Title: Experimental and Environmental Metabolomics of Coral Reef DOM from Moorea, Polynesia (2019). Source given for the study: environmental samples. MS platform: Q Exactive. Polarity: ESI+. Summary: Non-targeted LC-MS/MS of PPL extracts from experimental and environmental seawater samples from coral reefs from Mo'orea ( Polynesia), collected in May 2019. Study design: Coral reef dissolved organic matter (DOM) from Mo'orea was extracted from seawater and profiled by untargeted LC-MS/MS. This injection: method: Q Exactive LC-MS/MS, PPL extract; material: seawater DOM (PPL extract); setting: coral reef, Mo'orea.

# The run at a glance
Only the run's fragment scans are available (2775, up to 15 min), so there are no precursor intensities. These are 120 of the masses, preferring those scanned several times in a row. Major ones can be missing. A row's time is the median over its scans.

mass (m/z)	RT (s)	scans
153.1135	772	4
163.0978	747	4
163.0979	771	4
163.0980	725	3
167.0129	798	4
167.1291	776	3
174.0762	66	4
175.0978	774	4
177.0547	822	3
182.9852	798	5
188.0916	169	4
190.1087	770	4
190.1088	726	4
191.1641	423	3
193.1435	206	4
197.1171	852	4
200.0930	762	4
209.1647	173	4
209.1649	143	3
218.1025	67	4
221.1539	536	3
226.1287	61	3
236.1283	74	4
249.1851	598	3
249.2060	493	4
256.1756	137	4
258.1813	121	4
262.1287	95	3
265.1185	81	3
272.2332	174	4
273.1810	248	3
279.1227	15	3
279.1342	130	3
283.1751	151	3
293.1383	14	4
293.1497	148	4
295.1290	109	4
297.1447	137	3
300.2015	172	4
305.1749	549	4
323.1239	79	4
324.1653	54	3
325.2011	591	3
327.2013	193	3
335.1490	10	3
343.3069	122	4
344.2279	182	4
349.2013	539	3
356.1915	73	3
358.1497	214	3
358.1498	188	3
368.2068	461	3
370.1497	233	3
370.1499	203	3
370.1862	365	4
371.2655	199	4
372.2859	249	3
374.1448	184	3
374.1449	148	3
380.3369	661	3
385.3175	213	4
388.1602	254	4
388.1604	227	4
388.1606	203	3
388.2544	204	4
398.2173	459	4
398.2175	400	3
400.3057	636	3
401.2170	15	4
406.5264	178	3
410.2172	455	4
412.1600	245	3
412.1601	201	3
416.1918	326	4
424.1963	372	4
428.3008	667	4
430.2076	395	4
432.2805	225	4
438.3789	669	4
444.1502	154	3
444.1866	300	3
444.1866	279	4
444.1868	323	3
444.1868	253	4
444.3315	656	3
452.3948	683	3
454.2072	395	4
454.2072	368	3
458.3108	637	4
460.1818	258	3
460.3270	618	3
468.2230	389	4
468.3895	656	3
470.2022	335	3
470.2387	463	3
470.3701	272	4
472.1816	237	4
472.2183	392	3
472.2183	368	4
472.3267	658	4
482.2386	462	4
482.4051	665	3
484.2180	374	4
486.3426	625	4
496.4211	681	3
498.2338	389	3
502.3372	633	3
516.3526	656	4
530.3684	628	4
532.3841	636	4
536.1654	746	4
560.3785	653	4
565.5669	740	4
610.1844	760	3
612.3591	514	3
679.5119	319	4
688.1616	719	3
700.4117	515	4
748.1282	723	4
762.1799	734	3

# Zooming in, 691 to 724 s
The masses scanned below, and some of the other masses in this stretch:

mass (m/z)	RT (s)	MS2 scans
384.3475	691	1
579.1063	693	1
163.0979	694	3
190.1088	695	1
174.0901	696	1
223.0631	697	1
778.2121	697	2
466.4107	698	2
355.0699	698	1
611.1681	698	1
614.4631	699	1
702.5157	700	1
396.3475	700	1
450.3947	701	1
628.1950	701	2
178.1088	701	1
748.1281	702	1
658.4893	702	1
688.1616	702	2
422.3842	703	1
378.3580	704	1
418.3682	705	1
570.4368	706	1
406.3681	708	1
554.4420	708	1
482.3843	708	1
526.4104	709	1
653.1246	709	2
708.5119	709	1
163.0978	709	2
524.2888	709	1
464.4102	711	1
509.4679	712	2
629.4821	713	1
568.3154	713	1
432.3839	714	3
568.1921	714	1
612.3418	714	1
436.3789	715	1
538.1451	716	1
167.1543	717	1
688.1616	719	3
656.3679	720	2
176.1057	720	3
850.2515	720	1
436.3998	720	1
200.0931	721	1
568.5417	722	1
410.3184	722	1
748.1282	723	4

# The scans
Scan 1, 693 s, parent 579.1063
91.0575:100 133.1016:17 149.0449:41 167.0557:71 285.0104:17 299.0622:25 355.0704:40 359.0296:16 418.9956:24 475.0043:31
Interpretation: Reads as siloxane background ion. (p = 0.95)

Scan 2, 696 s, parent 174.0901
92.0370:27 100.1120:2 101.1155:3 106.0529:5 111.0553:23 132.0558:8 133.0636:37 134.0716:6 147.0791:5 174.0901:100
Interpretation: Mass differences fit HCN to 147.0791. Small ions: 134.0716 C7H8N3+, 132.0558 C7H6N3+, 100.1120 C6H14N+.

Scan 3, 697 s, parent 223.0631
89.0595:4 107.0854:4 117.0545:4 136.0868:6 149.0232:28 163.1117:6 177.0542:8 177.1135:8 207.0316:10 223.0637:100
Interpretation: Small ions: 136.0868 C7H10N3+, 117.0545 C5H9O3+, 107.0854 C8H11+, 89.0595 C4H9O2+. Often a marker: 89.0595 (polyethylene glycol unit); isomers are possible.

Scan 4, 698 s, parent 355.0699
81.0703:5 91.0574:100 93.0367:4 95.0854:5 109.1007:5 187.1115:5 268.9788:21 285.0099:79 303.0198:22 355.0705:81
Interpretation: Reads as siloxane background ion. (p = 0.95)

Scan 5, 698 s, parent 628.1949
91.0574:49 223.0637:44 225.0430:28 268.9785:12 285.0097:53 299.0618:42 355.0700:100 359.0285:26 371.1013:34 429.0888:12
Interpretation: Reads as siloxane background ion. (p = 0.95)

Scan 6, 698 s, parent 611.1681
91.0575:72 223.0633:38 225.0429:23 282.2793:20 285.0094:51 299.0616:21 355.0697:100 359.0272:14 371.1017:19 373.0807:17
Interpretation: Reads as siloxane background ion. (p = 0.95)

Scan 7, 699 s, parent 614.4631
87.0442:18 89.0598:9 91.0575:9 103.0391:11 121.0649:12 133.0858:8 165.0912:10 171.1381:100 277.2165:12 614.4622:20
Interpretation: Tentatively CCCCCCCCc1ccc(OCCOCCOCCOCCOCCOCCOC(=O)CCCCCCC)cc1 or a related isomer (C34H60O8, [M+NH4]+). (p = 0.50).
Chance of each structure for C34H60O8 [M+NH4]+: CCCCCCCCc1ccc(OCCOCCOCCOCCOCCOCCOC(=O)CCCCCCC)cc1 0.11; something else 0.89

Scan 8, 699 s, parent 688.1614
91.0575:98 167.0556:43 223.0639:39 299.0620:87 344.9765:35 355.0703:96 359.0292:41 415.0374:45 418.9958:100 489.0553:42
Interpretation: Reads as siloxane background ion. (p = 0.95)

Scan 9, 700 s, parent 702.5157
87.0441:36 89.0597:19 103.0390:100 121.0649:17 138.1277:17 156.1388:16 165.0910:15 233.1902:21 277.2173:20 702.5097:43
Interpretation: Tentative composition C38H72NO10+. Another ion of the same compound would help confirm this. (p = 0.55)

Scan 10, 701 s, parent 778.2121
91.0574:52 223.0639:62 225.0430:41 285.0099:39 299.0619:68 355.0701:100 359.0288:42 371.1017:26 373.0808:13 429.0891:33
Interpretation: Reads as siloxane background ion. (p = 0.95)

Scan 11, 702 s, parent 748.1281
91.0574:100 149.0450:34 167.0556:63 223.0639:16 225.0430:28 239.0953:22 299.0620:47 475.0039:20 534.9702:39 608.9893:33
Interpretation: Reads as siloxane background ion. (p = 0.95)

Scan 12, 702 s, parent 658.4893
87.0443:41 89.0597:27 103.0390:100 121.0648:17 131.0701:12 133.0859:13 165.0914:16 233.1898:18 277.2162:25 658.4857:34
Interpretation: Small ions: 165.0914 C10H13O2+, 121.0648 C8H9O+, 103.0390 C4H7O3+, 89.0597 C4H9O2+, 87.0443 C4H7O2+. Often a marker: 89.0597 (polyethylene glycol unit); isomers are possible. Candidate ion formulas, none certain: C36H68NO9+ 0.74.

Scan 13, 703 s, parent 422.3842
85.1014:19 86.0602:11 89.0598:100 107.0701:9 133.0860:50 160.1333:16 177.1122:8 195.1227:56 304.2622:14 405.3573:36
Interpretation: Mass differences fit NH3 to 405.3573. Peaks explained: 405.3573 C23H49O5+, 195.1227 C8H19O5+, 160.1333 C8H18NO2+, 107.0701 C4H11O3+, 85.1014 C6H13+. Tentatively 2-[2-[2-(2-pentadecoxyethoxy)ethoxy]ethoxy]ethanol, CCCCCCCCCCCCCCCOCCOCCOCCOCCO or a related isomer (C23H48O5, [M+NH4]+). (p = 0.54) Class: Organooxygen compounds.

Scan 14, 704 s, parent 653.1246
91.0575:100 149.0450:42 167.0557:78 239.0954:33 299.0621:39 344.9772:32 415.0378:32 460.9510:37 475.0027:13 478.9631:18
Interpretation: Reads as siloxane background ion. (p = 0.95)

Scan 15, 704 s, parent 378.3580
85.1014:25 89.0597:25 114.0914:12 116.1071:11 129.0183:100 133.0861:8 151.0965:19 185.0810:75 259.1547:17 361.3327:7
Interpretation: Assigned ions: 151.0965 C6H15O4+, 85.1014 C6H13+. Ion C21H48NO4+, likely [M+NH4]+ of C21H44O4; structure open.

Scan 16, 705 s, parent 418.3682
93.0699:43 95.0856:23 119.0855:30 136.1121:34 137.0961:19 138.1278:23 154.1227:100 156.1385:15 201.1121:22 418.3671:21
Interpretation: Assigned ions: 154.1227 C9H16NO+, 138.1278 C9H16N+, 136.1121 C9H14N+, 119.0855 C9H11+, 95.0856 C7H11+, 93.0699 C7H9+. Tentative composition C27H48NO2+. (p = 0.60)

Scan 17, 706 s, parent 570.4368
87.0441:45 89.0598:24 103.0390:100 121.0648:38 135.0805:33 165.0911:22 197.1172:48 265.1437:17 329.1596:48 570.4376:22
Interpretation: Assigned ions: 329.1596 C16H25O7+, 197.1172 C11H17O3+, 135.0805 C9H11O+, 121.0648 C8H9O+, 103.0390 C4H7O3+, 87.0441 C4H7O2+. Ion C32H60NO7+, likely [M+NH4]+ of C32H56O7; structure open. (p = 0.82)

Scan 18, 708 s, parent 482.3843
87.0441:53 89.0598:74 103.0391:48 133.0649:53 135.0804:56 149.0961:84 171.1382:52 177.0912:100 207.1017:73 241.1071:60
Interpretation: Fragments: 241.1071 C12H17O5+, 207.1017 C12H15O3+, 177.0912 C11H13O2+, 149.0961 C10H13O+, 135.0804 C9H11O+, 87.0441 C4H7O2+. Tentative composition C28H52NO5+. (p = 0.52)

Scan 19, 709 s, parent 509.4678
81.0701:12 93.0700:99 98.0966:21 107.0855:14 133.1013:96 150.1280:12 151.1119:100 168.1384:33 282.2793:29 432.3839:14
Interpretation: Tentative composition C31H61N2O3+. Another ion of the same compound would help confirm this. (p = 0.87)

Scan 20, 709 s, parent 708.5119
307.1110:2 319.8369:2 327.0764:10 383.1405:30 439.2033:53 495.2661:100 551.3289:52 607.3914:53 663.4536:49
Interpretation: Reads as siloxane background ion. This scan alone may not settle the call. (p = 0.93)

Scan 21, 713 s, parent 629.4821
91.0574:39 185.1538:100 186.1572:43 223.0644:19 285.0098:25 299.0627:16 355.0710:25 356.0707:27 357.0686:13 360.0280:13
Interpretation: Not annotated.

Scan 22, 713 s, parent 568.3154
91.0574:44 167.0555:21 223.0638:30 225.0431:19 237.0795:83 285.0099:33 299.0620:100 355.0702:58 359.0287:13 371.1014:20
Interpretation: No confident match or formula.

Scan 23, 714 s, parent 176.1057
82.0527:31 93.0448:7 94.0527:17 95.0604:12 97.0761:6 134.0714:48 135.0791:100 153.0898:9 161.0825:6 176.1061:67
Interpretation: Small ions: 161.0825 C8H9N4+, 134.0714 C7H8N3+.

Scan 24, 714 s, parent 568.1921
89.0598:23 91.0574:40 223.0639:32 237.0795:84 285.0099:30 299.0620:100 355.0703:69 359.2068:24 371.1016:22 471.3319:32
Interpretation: Small ions: 89.0598 C4H9O2+. Often a marker: 89.0598 (polyethylene glycol unit); isomers are possible.

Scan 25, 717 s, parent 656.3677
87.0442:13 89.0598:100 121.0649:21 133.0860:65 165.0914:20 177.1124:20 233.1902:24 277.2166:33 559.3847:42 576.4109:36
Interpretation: Mass differences fit SO3 to 576.4109. Fragment formulas: 576.4109 C30H58NO9+, 559.3847 C30H55O9+, 277.2166 C18H29O2+, 233.1902 C16H25O+, 133.0860 C6H13O3+, 89.0598 C4H9O2+. Tentative composition C30H58NO12S+. (p = 0.88)

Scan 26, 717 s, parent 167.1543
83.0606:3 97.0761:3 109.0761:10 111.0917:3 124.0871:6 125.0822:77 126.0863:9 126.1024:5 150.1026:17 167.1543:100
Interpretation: Tentative composition C10H19N2+. This spectrum alone may not be enough to confirm it.

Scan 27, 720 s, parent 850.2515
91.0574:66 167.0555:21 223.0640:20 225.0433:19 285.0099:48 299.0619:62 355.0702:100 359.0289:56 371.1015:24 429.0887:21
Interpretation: Reads as siloxane background ion. (p = 0.95)

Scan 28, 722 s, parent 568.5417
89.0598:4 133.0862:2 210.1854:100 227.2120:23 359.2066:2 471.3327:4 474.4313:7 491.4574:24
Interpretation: Candidate ion formulas, none certain: C34H70N3O3+ 0.13.

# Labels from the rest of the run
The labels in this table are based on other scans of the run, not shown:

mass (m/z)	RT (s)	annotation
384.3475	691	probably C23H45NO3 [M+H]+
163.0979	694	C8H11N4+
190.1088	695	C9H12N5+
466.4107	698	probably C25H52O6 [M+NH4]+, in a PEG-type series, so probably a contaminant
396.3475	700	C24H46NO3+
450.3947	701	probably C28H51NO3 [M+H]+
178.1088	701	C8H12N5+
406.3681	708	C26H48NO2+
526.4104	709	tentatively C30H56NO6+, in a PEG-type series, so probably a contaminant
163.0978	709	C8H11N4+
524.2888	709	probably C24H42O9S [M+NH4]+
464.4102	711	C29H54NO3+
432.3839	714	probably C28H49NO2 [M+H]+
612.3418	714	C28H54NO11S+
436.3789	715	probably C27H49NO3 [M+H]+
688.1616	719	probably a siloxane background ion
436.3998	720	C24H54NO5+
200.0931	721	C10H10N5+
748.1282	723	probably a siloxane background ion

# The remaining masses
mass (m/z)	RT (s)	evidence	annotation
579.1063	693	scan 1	probably a siloxane background ion
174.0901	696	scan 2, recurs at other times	unknown (perhaps background, or a peak's tail)
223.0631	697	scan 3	unknown
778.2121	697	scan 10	probably a siloxane background ion
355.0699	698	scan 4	probably a siloxane background ion
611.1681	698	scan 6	probably a siloxane background ion
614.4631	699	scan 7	tentatively CCCCCCCCc1ccc(OCCOCCOCCOCCOCCOCCOC(=O)CCCCCCC)cc1 or an isomer, C34H60O8 [M+NH4]+, usually a lab contaminant
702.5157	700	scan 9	tentatively C38H72NO10+, in a PEG-type series, so probably a contaminant
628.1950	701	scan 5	probably a siloxane background ion
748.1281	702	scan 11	probably a siloxane background ion
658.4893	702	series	probably a PEG-type polymer or detergent, in a series with steps of C2H4O
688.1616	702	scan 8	probably a siloxane background ion
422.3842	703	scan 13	tentatively 2-[2-[2-(2-pentadecoxyethoxy)ethoxy]ethoxy]ethanol or an isomer, C23H48O5 [M+NH4]+, usually a lab contaminant
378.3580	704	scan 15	probably C21H44O4 [M+NH4]+, in a PEG-type series, so probably a contaminant
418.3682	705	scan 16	tentatively C27H48NO2+
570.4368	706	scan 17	probably C32H56O7 [M+NH4]+, in a PEG-type series, so probably a contaminant
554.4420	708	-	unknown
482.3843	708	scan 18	tentatively C28H52NO5+, in a PEG-type series, so probably a contaminant
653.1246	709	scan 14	probably a siloxane background ion
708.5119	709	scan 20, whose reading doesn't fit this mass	unknown
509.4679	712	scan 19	tentatively C31H61N2O3+
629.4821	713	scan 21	unknown
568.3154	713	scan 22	unknown
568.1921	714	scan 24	unknown
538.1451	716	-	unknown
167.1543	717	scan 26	tentatively C10H19N2+
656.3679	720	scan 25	tentatively C30H58NO12S+
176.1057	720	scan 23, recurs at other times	unknown (perhaps background, or a peak's tail)
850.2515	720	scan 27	probably a siloxane background ion
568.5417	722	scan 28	unknown
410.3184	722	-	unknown